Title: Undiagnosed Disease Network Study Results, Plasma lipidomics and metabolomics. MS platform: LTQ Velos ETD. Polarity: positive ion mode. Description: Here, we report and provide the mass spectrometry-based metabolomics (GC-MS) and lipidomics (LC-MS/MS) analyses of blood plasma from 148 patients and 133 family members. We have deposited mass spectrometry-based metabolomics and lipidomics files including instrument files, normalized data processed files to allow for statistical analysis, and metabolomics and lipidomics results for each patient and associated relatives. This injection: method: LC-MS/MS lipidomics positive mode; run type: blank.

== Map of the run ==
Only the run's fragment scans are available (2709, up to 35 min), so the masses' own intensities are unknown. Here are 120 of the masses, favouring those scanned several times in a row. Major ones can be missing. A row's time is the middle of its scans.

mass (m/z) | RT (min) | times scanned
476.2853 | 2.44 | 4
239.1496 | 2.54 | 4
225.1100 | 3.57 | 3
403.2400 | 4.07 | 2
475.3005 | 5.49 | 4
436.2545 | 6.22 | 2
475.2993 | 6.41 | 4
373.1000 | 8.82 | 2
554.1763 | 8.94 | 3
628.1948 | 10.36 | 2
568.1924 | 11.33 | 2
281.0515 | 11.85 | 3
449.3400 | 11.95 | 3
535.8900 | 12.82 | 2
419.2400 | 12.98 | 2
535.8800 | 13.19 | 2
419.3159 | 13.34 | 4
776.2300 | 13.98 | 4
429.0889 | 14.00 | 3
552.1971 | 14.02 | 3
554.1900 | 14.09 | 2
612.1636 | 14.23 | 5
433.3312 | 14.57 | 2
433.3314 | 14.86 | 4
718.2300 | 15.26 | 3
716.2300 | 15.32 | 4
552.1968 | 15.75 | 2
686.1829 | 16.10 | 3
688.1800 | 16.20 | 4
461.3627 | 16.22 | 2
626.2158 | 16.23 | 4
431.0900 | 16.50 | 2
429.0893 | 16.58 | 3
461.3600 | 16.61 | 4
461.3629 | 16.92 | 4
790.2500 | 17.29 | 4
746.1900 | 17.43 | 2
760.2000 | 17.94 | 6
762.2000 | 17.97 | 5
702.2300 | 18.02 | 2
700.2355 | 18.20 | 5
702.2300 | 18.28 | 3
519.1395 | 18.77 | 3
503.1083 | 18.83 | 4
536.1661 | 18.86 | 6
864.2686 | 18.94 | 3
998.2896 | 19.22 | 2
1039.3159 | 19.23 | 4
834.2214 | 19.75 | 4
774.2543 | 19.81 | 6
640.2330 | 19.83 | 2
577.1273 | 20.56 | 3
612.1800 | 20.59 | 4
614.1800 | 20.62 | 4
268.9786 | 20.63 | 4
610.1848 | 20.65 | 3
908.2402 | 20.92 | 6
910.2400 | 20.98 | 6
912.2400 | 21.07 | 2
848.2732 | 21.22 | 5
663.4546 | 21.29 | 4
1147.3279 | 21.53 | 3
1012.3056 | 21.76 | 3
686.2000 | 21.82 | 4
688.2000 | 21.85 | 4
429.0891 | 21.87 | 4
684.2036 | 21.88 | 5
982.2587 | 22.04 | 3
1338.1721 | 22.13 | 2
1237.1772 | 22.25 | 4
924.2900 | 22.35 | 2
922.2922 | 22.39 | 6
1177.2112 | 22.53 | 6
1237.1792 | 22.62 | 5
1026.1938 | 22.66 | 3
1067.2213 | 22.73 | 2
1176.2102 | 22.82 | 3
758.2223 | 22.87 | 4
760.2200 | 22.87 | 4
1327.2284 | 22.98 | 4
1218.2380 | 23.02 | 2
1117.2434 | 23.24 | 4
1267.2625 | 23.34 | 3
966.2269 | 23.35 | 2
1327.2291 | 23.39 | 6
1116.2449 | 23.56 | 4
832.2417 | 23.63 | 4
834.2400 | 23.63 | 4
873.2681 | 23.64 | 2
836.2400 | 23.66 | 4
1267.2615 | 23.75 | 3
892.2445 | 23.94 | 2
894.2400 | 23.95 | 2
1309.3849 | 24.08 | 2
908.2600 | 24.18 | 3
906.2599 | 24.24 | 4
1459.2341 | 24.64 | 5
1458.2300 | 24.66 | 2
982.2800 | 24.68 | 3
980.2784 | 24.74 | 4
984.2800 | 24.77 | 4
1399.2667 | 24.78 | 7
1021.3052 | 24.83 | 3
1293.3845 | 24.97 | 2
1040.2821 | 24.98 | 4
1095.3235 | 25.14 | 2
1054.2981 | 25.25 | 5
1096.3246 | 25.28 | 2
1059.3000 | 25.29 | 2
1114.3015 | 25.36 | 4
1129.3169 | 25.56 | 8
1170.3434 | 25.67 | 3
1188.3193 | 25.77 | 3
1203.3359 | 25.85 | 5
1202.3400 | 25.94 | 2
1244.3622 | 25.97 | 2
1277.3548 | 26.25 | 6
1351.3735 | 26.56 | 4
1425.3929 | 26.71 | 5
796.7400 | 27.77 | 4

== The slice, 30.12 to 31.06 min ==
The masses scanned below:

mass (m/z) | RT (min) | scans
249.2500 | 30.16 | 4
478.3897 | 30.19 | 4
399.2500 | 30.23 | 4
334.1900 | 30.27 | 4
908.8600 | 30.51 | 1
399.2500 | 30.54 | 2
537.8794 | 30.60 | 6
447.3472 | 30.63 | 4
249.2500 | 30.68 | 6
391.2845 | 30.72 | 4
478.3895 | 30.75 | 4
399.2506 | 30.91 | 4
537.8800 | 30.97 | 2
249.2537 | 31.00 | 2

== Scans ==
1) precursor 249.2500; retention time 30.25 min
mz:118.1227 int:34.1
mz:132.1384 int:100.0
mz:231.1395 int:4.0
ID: Not annotated.

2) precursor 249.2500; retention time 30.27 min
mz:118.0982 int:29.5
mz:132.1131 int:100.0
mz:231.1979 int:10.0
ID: No annotation.

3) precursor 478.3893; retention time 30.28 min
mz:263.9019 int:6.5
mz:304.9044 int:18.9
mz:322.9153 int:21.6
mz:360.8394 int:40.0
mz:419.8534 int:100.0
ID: Tentative composition C29H52NO4+. This scan alone may not settle the call. Some main peaks are unassigned, so the spectrum may be mixed.

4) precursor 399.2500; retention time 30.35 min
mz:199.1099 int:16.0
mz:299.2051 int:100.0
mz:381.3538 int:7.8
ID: The ion is C18H40O7P+. This scan alone may not settle the call.

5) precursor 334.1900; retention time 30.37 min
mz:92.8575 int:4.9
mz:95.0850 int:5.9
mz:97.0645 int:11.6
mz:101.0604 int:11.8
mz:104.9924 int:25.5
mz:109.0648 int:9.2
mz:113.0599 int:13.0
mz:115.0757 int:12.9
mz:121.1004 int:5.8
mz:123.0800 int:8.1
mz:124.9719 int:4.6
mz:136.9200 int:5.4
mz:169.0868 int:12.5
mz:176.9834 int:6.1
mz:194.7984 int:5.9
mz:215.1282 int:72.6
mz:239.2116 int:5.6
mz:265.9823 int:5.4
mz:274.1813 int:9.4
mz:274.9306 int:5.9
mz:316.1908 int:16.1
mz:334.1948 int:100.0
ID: Small ions: 101.0604 C5H9O2+, 95.0850 C7H11+.

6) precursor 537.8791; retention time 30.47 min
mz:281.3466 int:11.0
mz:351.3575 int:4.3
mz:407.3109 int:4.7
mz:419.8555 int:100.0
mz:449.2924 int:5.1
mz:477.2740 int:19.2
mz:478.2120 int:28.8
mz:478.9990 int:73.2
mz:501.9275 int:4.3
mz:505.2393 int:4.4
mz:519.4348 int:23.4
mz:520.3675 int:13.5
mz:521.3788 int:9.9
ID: Reads as inorganic or metal-containing ion. This scan alone may not settle the call. Confidence 0.77.

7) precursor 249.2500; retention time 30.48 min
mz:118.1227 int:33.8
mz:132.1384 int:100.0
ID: Unassigned.

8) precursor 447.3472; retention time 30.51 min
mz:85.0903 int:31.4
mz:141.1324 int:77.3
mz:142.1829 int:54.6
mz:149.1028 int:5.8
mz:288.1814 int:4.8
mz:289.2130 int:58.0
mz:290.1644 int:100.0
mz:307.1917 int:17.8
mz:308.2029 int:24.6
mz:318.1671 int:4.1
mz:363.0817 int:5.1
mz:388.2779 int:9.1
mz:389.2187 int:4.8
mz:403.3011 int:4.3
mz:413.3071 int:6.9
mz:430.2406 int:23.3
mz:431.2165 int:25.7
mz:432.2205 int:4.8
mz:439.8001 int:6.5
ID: Tentative composition C28H47O4+. Some main peaks are unassigned, so the spectrum may be mixed.

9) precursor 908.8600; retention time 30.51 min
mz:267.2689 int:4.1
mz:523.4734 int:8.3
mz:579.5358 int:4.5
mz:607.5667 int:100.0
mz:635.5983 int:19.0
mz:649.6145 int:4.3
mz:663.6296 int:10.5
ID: [M+NH4]+ of TG 54:0, C57H110O6 (rule-based lipid annotation).
Peak formulas, by exact mass: 663.6296 = C43H83O4+; 649.6145 = C42H81O4+; 635.5983 = C41H79O4+; 607.5667 = C39H75O4+; 579.5358 = C37H71O4+; 523.4734 = C33H63O4+; 267.2689 = C18H35O+

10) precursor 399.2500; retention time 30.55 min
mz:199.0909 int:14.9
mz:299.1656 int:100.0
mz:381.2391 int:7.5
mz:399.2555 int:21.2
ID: The ion is C18H40O7P+. This scan alone may not settle the call. Some main peaks are unassigned, so the spectrum may be mixed.

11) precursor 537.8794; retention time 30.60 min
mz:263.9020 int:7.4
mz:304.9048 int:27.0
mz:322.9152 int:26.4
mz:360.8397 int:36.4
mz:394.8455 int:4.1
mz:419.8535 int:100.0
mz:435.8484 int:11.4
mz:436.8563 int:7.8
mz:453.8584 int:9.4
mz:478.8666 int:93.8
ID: Reads as inorganic or metal-containing ion. Confidence 0.80.

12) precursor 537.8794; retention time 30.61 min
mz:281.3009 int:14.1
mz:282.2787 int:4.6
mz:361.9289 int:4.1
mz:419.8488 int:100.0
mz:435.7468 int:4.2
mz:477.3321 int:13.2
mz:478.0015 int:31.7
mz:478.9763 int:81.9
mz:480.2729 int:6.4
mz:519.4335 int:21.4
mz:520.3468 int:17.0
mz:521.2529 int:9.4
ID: Reads as inorganic or metal-containing ion. Confidence 0.80.

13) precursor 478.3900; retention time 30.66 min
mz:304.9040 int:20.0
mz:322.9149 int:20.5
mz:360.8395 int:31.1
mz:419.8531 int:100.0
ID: Tentative composition C29H52NO4+. This scan alone may not settle the call. Some main peaks are unassigned, so the spectrum may be mixed.

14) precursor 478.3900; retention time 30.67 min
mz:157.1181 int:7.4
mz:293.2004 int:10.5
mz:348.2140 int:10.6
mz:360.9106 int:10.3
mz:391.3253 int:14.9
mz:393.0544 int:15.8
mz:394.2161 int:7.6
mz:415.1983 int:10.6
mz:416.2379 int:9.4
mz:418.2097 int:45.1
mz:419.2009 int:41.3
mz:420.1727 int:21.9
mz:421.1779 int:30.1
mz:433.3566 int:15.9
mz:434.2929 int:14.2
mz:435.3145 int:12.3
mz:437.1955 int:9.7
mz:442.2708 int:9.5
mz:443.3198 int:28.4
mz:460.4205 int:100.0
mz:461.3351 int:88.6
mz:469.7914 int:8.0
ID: Tentative composition C29H52NO4+. This scan alone may not settle the call.

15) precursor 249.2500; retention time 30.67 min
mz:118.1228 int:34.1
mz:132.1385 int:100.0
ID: Unknown.

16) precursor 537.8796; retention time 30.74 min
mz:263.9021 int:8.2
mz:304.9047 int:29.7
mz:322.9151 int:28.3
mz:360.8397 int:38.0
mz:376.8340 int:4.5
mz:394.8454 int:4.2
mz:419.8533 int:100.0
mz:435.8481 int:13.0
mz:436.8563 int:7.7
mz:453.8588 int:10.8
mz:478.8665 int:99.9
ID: Reads as inorganic or metal-containing ion. Confidence 0.80.

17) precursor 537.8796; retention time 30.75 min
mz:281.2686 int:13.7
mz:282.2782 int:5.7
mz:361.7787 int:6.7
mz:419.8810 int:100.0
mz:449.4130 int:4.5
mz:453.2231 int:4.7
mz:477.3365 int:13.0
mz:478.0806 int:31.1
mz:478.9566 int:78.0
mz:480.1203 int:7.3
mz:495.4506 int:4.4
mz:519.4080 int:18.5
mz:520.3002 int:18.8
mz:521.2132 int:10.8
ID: Reads as inorganic or metal-containing ion. This scan alone may not settle the call. Confidence 0.73.

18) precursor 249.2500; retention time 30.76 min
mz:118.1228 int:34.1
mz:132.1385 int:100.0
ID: No confident match or formula.

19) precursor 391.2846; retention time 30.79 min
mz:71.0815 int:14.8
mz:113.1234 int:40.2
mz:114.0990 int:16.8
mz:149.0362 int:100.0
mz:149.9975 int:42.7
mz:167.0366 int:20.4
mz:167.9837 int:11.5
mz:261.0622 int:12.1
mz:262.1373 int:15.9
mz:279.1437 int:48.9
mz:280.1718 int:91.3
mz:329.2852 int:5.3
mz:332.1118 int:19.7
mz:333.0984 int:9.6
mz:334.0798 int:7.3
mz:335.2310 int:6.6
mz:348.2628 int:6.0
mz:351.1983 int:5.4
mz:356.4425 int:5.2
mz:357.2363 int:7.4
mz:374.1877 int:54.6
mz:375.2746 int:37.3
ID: The ion is C24H39O4+. This scan alone may not settle the call. Some main peaks are unassigned, so the spectrum may be mixed.

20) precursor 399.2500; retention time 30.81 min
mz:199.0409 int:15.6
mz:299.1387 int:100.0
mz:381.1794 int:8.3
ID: Tentative composition C18H40O7P+. This scan alone may not settle the call. Some main peaks are unassigned, so the spectrum may be mixed.

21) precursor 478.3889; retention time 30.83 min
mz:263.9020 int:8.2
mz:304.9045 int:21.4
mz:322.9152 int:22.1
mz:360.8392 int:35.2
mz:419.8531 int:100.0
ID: Tentative composition C29H52NO4+. This scan alone may not settle the call. Some main peaks are unassigned, so the spectrum may be mixed.

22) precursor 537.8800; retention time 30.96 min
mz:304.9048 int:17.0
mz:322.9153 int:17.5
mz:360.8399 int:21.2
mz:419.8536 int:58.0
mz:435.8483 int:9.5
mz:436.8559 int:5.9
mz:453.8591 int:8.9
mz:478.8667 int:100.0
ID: Reads as inorganic or metal-containing ion. Confidence 0.80.

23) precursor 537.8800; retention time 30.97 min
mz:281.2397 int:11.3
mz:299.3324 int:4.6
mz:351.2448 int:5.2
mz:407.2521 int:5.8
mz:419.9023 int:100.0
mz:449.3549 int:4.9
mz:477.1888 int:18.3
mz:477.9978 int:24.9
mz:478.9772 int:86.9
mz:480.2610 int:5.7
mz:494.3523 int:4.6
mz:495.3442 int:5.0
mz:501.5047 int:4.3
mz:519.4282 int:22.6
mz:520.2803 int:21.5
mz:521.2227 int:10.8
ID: Reads as inorganic or metal-containing ion. This scan alone may not settle the call. Confidence 0.76.

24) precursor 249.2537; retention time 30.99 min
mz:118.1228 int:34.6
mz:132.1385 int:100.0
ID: Small ions: 132.1385 C7H18NO+, 118.1228 C6H16NO+.

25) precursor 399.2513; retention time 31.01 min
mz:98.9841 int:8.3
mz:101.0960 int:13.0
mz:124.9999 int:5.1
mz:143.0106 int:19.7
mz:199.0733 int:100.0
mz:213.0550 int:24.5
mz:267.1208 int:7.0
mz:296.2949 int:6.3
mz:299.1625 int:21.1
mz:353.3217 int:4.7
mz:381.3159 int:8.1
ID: Likely Tri(butoxyethyl)phosphate, CCCCOCCOP(=O)(OCCOCCCC)OCCOCCCC (C18H39O7P, [M+H]+). Confidence 0.89. Likely class: Organic phosphoric acids and derivatives.
Structure candidates for C18H39O7P [M+H]+, most likely first: Tri(butoxyethyl)phosphate, CCCCOCCOP(=O)(OCCOCCCC)OCCOCCCC 0.89; something else 0.11
Peak formulas, by exact mass: 299.1625 = C12H28O6P+ (piece *OP(=O)(OCCOCCCC)OCCOCCCC); 199.0733 = C6H16O5P+; 143.0106 = C2H8O5P+; 124.9999 = C2H6O4P+; 101.0960 = C6H13O+ (piece *CCOCCCC); 98.9841 = H4O4P+

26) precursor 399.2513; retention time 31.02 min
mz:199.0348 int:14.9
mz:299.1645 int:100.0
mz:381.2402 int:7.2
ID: Tentative composition C18H40O7P+. This scan alone may not settle the call.

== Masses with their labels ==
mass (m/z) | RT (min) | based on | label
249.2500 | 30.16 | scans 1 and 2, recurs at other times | unknown (perhaps background, or a peak's tail)
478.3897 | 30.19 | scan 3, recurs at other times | tentatively C29H52NO4+ (the spectrum may be mixed) (perhaps background, or a peak's tail)
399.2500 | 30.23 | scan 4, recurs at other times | probably C18H40O7P+ (perhaps background, or a peak's tail)
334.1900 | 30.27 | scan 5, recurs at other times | unknown (perhaps background, or a peak's tail)
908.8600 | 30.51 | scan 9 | TG 54:0, C57H110O6 [M+NH4]+
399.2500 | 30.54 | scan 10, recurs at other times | probably C18H40O7P+ (the spectrum may be mixed) (perhaps background, or a peak's tail)
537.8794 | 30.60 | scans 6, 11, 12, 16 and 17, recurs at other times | probably an inorganic or metal-containing ion (perhaps background, or a peak's tail)
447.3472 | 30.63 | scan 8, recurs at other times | tentatively C28H47O4+ (the spectrum may be mixed) (perhaps background, or a peak's tail)
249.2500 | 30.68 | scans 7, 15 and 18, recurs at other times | unknown (perhaps background, or a peak's tail)
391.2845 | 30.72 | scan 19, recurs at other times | probably C24H39O4+ (the spectrum may be mixed) (perhaps background, or a peak's tail)
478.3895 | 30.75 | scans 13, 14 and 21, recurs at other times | tentatively C29H52NO4+ (the spectrum may be mixed) (perhaps background, or a peak's tail)
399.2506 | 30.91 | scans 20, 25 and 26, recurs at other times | likely Tri(butoxyethyl)phosphate, C18H39O7P [M+H]+, usually a lab contaminant (perhaps background, or a peak's tail)
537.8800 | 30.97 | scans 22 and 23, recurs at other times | probably an inorganic or metal-containing ion (perhaps background, or a peak's tail)
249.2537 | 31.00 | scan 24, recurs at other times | unknown (perhaps background, or a peak's tail)